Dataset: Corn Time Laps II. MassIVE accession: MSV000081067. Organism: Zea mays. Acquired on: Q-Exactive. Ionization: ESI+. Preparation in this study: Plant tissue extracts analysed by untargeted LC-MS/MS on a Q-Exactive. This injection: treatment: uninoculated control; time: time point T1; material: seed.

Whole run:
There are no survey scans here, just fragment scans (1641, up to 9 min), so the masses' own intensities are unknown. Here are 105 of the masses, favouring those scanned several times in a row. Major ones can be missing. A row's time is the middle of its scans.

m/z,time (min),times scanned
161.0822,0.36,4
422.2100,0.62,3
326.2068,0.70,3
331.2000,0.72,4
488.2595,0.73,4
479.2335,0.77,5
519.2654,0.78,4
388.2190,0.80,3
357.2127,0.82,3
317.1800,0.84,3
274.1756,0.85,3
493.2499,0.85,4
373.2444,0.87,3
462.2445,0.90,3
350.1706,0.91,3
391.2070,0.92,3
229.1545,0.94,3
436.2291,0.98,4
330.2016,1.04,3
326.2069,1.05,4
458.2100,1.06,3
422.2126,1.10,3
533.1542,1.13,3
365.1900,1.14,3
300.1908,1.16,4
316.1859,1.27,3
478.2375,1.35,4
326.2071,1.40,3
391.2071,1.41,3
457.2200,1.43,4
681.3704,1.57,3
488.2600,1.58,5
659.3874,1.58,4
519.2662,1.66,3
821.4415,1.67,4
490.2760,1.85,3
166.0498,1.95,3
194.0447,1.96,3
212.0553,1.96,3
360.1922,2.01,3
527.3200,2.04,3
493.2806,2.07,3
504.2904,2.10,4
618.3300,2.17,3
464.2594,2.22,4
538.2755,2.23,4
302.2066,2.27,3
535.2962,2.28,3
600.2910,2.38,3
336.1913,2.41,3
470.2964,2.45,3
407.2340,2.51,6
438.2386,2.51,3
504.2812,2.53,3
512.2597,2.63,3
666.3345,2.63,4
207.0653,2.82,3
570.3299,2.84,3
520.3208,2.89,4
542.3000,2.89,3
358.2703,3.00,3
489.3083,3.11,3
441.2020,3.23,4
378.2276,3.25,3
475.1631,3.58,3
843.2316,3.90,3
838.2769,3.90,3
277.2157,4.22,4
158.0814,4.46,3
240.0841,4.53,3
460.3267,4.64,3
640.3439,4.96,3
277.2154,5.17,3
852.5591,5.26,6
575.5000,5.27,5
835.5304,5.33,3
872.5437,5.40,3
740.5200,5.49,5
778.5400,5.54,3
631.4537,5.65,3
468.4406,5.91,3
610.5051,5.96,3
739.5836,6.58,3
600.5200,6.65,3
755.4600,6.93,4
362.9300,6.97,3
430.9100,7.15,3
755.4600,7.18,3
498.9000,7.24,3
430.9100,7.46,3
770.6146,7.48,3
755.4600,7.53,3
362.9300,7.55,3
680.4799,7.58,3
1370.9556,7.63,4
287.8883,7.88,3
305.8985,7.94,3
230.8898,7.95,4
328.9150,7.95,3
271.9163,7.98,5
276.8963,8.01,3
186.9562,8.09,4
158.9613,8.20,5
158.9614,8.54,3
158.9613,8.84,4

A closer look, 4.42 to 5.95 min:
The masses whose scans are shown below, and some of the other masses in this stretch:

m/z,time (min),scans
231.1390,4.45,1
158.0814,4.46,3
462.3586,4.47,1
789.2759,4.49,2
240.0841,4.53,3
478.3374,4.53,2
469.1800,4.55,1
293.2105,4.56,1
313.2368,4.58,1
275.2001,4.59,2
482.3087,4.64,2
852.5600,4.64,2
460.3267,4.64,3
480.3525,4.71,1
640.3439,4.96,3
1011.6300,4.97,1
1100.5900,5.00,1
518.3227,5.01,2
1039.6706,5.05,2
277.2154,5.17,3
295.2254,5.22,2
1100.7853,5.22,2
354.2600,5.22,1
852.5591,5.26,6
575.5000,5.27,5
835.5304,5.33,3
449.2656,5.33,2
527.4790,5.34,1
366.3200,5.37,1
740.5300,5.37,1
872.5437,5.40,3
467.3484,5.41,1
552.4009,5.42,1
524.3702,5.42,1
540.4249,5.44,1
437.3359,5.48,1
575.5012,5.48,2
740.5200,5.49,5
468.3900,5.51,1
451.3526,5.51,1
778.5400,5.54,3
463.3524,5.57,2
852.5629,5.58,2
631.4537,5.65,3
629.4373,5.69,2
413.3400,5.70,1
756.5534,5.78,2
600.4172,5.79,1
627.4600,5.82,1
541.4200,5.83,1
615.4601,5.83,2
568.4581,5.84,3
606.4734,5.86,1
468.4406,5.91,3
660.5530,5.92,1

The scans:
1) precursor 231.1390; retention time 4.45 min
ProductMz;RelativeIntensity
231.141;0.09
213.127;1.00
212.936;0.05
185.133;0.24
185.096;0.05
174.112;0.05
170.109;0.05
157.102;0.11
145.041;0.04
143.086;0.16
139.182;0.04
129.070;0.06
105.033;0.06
Ion C15H19O2+, likely [M+H]+ of C15H18O2; structure open. (p = 0.70).
Peaks:
  105.033 C7H5O+
  129.070 C10H9+
  143.086 C11H11+ (C4H8O2 lost)
  157.102 C12H13+ (C3H6O2 lost)
  185.096 C13H13O+ (C2H6O lost)
  185.133 C14H17+ (CH2O2 lost)
  213.127 C15H17O+ (H2O lost)
  231.141 precursor

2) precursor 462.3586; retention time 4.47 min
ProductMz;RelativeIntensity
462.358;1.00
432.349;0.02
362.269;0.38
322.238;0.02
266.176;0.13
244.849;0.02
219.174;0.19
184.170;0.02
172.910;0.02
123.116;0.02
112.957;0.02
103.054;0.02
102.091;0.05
Ion C28H48NO4+, likely [M+H]+ of C28H47NO4; structure open. (p = 0.96).
Peaks:
  102.091 C5H12NO+
  103.054 C8H7+
  123.116 C9H15+
  184.170 C11H22NO+
  219.174 C15H23O+
  266.176 C15H24NO3+
  322.238 C19H32NO3+
  362.269 C22H36NO3+
  432.349 C27H46NO3+ (CH2O lost)
  462.358 precursor
Chance of each structure for C28H47NO4 [M+H]+:
  CC(C)(C)c1cc(CCC(=O)OCCN2C(C)(C)CC(O)CC2(C)C)cc(C(C)(C)C)c1O (in silico) (0.21)
  CC(C)(C)c1cc(CCC(=O)OC2CC(C)(C)N(CCO)C(C)(C)C2)cc(C(C)(C)C)c1O (0.04)
  CCCCc1cc(CCC(=O)OCCN2C(C)(C)CC(O)CC2(C)C)cc(CCCC)c1O (0.04)
  other (0.71)

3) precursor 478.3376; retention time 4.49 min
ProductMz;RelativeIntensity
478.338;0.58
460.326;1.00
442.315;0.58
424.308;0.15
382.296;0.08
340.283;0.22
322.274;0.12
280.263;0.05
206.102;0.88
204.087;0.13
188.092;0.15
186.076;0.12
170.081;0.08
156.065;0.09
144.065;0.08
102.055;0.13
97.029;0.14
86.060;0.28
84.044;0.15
Ion C24H48NO8+, likely [M+H]+ of C24H47NO8; structure open. (p = 0.96).
Peaks:
  84.044 C4H6NO+
  86.060 C4H8NO+
  97.029 C5H5O2+
  102.055 C4H8NO2+
  144.065 C6H10NO3+
  156.065 C7H10NO3+
  170.081 C8H12NO3+
  186.076 C8H12NO4+
  188.092 C8H14NO4+
  204.087 C8H14NO5+
  206.102 C8H16NO5+
  280.263 C18H34NO+
  340.283 C20H38NO3+
  382.296 C22H40NO4+
  424.308 C24H42NO5+ (3 H2O lost)
  442.315 C24H44NO6+ (2 H2O lost)
  460.326 C24H46NO7+ (H2O lost)
  478.338 precursor

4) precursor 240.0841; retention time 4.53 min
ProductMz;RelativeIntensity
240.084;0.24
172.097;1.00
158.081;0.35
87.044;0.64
Ion C9H15NNaO5+, likely [M+Na]+ of C9H15NO5; structure open. (p = 0.92). Likely class: Carboxylic acids and derivatives. Another ion of the same compound would help confirm this.
Peaks:
  87.044 C4H7O2+
  158.081 C7H12NO3+ (C2H3NaO2 lost)
  172.097 C8H14NO3+ (CHNaO2 lost)
  240.084 precursor

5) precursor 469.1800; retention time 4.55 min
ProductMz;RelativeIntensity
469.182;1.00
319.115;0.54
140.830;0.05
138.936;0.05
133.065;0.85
Best ion formula, uncertain: C24H30NaO8+. This scan alone may not settle the call. (p = 0.78).
Peaks:
  133.065 C9H9O+
  319.115 C15H20NaO6+
  469.182 precursor

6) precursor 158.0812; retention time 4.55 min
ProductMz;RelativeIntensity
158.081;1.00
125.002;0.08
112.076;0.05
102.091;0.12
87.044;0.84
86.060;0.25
Composition C7H12NO3+; not identified further. (p = 0.98).
Peaks:
  86.060 C4H8NO+ (C3H4O2 lost)
  87.044 C4H7O2+ (C3H5NO lost)
  102.091 C5H12NO+ (C2O2 lost)
  112.076 C6H10NO+ (CH2O2 lost)
  158.081 precursor

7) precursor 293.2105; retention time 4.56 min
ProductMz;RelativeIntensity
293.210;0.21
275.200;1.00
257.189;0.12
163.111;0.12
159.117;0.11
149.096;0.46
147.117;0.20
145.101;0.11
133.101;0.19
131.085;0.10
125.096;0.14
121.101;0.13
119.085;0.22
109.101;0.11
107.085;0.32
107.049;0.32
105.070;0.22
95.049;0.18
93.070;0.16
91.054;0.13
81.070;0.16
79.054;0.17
Composition C18H29O3+; not identified further. (p = 1.00).
Peaks:
  79.054 C6H7+
  81.070 C6H9+
  91.054 C7H7+
  93.070 C7H9+
  95.049 C6H7O+
  105.070 C8H9+
  107.049 C7H7O+
  107.085 C8H11+
  109.101 C8H13+
  119.085 C9H11+
  121.101 C9H13+
  125.096 C8H13O+
  131.085 C10H11+
  133.101 C10H13+
  145.101 C11H13+
  147.117 C11H15+
  149.096 C10H13O+
  159.117 C12H15+
  163.111 C11H15O+
  257.189 C18H25O+ (2 H2O lost)
  275.200 C18H27O2+ (H2O lost)
  293.210 precursor

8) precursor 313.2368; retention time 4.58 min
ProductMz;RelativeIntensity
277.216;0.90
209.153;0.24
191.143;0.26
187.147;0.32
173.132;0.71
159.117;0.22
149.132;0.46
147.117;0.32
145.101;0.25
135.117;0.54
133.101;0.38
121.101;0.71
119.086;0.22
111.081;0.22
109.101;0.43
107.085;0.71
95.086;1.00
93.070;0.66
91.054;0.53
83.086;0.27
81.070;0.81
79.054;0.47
Composition C18H33O4+; not identified further. (p = 1.00).
Peaks:
  79.054 C6H7+
  81.070 C6H9+
  83.086 C6H11+
  91.054 C7H7+
  93.070 C7H9+
  95.086 C7H11+
  107.085 C8H11+
  109.101 C8H13+
  111.081 C7H11O+
  119.086 C9H11+
  121.101 C9H13+
  133.101 C10H13+
  135.117 C10H15+
  145.101 C11H13+
  147.117 C11H15+
  149.132 C11H17+
  159.117 C12H15+
  209.153 C13H21O2+
  277.216 C18H29O2+ (2 H2O lost)

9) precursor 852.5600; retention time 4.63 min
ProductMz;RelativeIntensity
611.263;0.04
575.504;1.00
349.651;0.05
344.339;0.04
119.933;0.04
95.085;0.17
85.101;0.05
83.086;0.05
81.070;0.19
Level 3: PI 34:2 | C43H79O13P | [M+NH4]+.
Peaks:
  81.070 C6H9+
  83.086 C6H11+
  85.101 C6H13+
  95.085 C7H11+
  575.504 C37H67O4+

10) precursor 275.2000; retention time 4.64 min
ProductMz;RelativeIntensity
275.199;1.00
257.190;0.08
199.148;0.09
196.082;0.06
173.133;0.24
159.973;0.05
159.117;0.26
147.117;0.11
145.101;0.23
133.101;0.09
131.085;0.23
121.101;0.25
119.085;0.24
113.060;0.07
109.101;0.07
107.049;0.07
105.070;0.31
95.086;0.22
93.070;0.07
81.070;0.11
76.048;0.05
Composition C18H27O2+; not identified further. (p = 0.99).
Peaks:
  81.070 C6H9+
  93.070 C7H9+
  95.086 C7H11+
  105.070 C8H9+
  107.049 C7H7O+
  109.101 C8H13+
  113.060 C6H9O2+
  119.085 C9H11+
  121.101 C9H13+
  131.085 C10H11+
  133.101 C10H13+
  145.101 C11H13+
  147.117 C11H15+
  159.117 C12H15+
  173.133 C13H17+
  199.148 C15H19+ (C3H8O2 lost)
  257.190 C18H25O+ (H2O lost)
  275.199 precursor

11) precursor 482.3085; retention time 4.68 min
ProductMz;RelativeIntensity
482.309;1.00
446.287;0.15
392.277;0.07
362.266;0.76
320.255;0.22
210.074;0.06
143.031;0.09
Composition C24H45NNaO7+; not identified further. Another ion of the same compound would help confirm this. (p = 0.91).
Peaks:
  143.031 C4H8NaO4+
  210.074 C8H13NNaO4+
  320.255 C18H35NNaO2+
  362.266 C20H37NNaO3+
  482.309 precursor

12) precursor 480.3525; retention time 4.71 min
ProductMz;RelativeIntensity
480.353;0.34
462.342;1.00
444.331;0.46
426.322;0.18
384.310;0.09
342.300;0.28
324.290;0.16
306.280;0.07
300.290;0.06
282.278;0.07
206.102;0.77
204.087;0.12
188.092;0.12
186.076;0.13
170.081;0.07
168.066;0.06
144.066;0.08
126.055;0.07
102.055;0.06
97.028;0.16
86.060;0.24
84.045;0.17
Ion C24H50NO8+, likely [M+H]+ of C24H49NO8; structure open. (p = 0.98).
Peaks:
  84.045 C4H6NO+
  86.060 C4H8NO+
  97.028 C5H5O2+
  102.055 C4H8NO2+
  126.055 C6H8NO2+
  144.066 C6H10NO3+
  168.066 C8H10NO3+
  170.081 C8H12NO3+
  186.076 C8H12NO4+
  188.092 C8H14NO4+
  204.087 C8H14NO5+
  206.102 C8H16NO5+
  282.278 C18H36NO+
  300.290 C18H38NO2+
  342.300 C20H40NO3+
  384.310 C22H42NO4+
  426.322 C24H44NO5+ (3 H2O lost)
  444.331 C24H46NO6+ (2 H2O lost)
  462.342 C24H48NO7+ (H2O lost)
  480.353 precursor

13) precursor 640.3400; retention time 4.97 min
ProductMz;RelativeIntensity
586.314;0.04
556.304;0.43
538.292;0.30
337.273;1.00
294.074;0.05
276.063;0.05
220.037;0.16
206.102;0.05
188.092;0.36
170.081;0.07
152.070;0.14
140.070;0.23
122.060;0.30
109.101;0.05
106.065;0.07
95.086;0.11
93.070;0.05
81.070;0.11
Ion C29H55NO12P+, likely [M+H]+ of C29H54NO12P; structure open. (p = 0.93).
Peaks:
  81.070 C6H9+
  93.070 C7H9+
  95.086 C7H11+
  106.065 C7H8N+
  109.101 C8H13+
  122.060 C7H8NO+
  140.070 C7H10NO2+
  152.070 C8H10NO2+
  170.081 C8H12NO3+
  188.092 C8H14NO4+
  206.102 C8H16NO5+
  220.037 C7H11NO5P+
  276.063 C10H15NO6P+
  294.074 C10H17NO7P+
  337.273 C21H37O3+
  538.292 C28H45NO7P+
  556.304 C28H47NO8P+
  586.314 C29H49NO9P+ (3 H2O lost)
Chance of each structure for C29H54NO12P [M+H]+:
  CCCCCC=CCC=CCCCCCCCC(=O)OCC(O)COP(=O)(O)OCCNCC1(O)OCC(O)C(O)C1O (0.39)
  CCCCCC=CCC=CCCCCCCCC(=O)OC(CO)COP(=O)(O)OCCNCC1(O)OCC(O)C(O)C1O (0.27)
  Hexosyl LPE 18:2, CCCCCC=CCC=CCCCCCCCC(=O)OC(CO)COP(=O)(O)OCCNC1OC(CO)C(O)C(O)C1O (0.06)
  other (0.28)

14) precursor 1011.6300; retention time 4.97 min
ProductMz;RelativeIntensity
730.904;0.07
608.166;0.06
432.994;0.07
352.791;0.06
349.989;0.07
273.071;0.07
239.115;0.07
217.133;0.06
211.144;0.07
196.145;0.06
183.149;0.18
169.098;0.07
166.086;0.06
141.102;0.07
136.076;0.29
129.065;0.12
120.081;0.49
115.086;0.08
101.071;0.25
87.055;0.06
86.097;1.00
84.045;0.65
Low-mass fragments fit 129.065 C5H9N2O2+, 120.081 C8H10N+, 115.086 C5H11N2O+, 101.071 C4H9N2O+, 87.055 C3H7N2O+, 86.097 C5H12N+, 84.045 C4H6NO+. Possible markers: 120.081 (phenylalanine immonium), 86.097 (leucine or isoleucine immonium), 84.045 (glutamate or glutamine fragment).

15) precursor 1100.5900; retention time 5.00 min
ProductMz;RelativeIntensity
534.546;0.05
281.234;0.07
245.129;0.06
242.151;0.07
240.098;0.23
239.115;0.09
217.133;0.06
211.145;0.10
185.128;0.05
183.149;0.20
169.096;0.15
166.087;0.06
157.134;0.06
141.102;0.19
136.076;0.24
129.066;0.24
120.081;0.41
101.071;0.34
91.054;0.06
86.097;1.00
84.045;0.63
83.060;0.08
Low-mass fragments fit 157.134 C8H17N2O+, 129.066 C5H9N2O2+, 120.081 C8H10N+, 101.071 C4H9N2O+, 91.054 C7H7+, 86.097 C5H12N+, 84.045 C4H6NO+, 83.060 C4H7N2+. Possible markers: 120.081 (phenylalanine immonium), 86.097 (leucine or isoleucine immonium), 84.045 (glutamate or glutamine fragment).

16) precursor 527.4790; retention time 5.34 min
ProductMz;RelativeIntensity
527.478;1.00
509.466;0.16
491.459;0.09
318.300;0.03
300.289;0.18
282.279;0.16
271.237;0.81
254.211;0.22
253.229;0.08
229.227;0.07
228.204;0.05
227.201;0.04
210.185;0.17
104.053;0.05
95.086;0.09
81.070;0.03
Ion C31H63N2O4+, likely [M+H]+ of C31H62N2O4; structure open. (p = 0.74).
Peaks:
  81.070 C6H9+
  95.086 C7H11+
  210.185 C13H24NO+
  227.201 C14H27O2+
  229.227 C13H29N2O+
  253.229 C15H29N2O+
  254.211 C15H28NO2+
  271.237 C15H31N2O2+
  282.279 C18H36NO+
  300.289 C18H38NO2+
  318.300 C18H40NO3+
  491.459 C31H59N2O2+ (2 H2O lost)
  509.466 C31H61N2O3+ (H2O lost)
  527.478 precursor

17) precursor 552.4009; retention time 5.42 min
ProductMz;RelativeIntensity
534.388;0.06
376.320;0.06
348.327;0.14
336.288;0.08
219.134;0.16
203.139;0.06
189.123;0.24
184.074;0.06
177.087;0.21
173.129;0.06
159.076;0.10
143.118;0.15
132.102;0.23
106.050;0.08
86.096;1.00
Ion C30H54N3O6+, likely [M+H]+ of C30H53N3O6; structure open. (p = 0.96).
Peaks:
  86.096 C5H12N+
  106.050 C3H8NO3+
  132.102 C6H14NO2+
  143.118 C7H15N2O+
  159.076 C6H11N2O3+
  173.129 C8H17N2O2+
  177.087 C6H13N2O4+
  189.123 C8H17N2O3+
  203.139 C9H19N2O3+
  219.134 C9H19N2O4+
  336.288 C21H38NO2+
  348.327 C23H42NO+
  376.320 C24H42NO2+
  534.388 C30H52N3O5+ (H2O lost)

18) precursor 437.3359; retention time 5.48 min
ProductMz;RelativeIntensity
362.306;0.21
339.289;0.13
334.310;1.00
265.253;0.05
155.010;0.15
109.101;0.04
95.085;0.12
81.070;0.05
Ion C25H45N2O4+, likely [M+H]+ of C25H44N2O4; structure open. (p = 0.97). Likely class: Carboxylic acids and derivatives.
Peaks:
  81.070 C6H9+
  95.085 C7H11+
  109.101 C8H13+
  265.253 C18H33O+
  334.310 C22H40NO+
  339.289 C21H39O3+ (C4H6N2O lost)
  362.306 C23H40NO2+ (C2H5NO2 lost)
Chance of each structure for C25H44N2O4 [M+H]+:
  CCCCCC=CCC=CCCCCCCCC(=O)NC(C(=O)NCC(=O)O)C(C)C (in silico) (0.15)
  other (0.85)

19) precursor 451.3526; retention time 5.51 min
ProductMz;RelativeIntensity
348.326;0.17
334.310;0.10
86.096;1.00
Ion C26H47N2O4+, likely [M+H]+ of C26H46N2O4; structure open. (p = 0.97). Likely class: Carboxylic acids and derivatives.
Peaks:
  86.096 C5H12N+
  334.310 C22H40NO+
  348.326 C23H42NO+

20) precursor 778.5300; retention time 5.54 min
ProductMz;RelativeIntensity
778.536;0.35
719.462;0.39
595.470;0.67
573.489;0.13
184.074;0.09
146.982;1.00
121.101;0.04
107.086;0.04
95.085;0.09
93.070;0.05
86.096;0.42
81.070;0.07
Ion C42H78NNaO8P+, likely [M+Na]+ of C42H78NO8P; structure open. (p = 0.96). Likely class: Glycerophospholipids.
Peaks:
  81.070 C6H9+
  86.096 C5H12N+
  93.070 C7H9+
  95.085 C7H11+
  107.086 C8H11+
  121.101 C9H13+
  146.982 C2H5NaO4P+
  573.489 C37H65O4+
  719.462 C39H69NaO8P+ (C3H9N lost)
  778.536 precursor

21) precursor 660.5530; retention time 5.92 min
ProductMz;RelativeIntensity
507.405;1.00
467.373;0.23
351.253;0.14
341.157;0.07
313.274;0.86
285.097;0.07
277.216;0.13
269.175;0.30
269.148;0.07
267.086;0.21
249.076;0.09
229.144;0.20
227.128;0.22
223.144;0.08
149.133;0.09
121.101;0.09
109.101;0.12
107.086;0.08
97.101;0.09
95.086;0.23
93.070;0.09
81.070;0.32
Low-mass fragments fit 149.133 C11H17+, 121.101 C9H13+, 109.101 C8H13+, 107.086 C8H11+, 97.101 C7H13+, 95.086 C7H11+, 93.070 C7H9+, 81.070 C6H9+.

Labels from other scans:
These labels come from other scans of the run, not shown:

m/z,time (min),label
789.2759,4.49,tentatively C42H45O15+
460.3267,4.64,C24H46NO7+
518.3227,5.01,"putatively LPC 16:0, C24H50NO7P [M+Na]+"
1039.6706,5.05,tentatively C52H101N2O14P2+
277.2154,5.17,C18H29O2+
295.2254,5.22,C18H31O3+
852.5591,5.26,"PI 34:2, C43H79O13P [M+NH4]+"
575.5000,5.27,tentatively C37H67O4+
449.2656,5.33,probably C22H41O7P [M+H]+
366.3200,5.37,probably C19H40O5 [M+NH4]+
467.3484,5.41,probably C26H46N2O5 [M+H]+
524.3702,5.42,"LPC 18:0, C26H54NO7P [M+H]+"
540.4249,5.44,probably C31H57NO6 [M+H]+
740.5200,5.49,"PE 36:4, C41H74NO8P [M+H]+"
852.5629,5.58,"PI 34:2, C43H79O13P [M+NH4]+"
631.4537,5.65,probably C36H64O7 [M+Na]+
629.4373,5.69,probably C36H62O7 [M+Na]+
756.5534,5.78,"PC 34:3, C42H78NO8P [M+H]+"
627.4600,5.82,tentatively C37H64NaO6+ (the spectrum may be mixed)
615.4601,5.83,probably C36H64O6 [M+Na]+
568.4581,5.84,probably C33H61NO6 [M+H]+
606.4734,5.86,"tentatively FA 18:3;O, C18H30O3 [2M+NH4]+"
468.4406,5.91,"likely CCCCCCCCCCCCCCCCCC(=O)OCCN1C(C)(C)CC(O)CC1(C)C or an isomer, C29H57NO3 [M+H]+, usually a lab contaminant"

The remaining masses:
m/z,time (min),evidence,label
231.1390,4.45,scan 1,probably C15H18O2 [M+H]+
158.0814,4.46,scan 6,C7H12NO3+
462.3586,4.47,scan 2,probably C28H47NO4 [M+H]+
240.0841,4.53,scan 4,probably C9H15NO5 [M+Na]+
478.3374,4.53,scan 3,probably C24H47NO8 [M+H]+
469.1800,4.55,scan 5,tentatively C24H30NaO8+
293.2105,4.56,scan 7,C18H29O3+
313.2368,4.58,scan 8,C18H33O4+
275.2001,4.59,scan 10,C18H27O2+
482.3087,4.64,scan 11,probably C24H45NNaO7+
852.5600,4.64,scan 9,"PI 34:2, C43H79O13P [M+NH4]+"
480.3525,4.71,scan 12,probably C24H49NO8 [M+H]+
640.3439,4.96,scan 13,probably C29H54NO12P [M+H]+
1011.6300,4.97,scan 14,not assigned
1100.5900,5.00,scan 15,not assigned
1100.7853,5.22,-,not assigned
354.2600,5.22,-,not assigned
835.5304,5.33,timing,probably [M+H]+ of the molecule that gives 852.5591 (PI 34:2)
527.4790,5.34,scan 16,probably C31H62N2O4 [M+H]+
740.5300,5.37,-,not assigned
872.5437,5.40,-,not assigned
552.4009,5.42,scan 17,probably C30H53N3O6 [M+H]+
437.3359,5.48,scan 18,probably C25H44N2O4 [M+H]+
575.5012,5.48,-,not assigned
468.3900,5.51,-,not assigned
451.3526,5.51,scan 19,probably C26H46N2O4 [M+H]+
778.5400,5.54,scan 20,probably C42H78NO8P [M+Na]+
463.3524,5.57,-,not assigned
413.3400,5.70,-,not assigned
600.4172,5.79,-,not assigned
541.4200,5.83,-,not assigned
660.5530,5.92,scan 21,not assigned

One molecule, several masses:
- At 5.26 min, 2 masses probably come from one molecule, PI 34:2 (C43H79O13P): 852.5591 [M+NH4]+ and 835.5304 [M+H]+.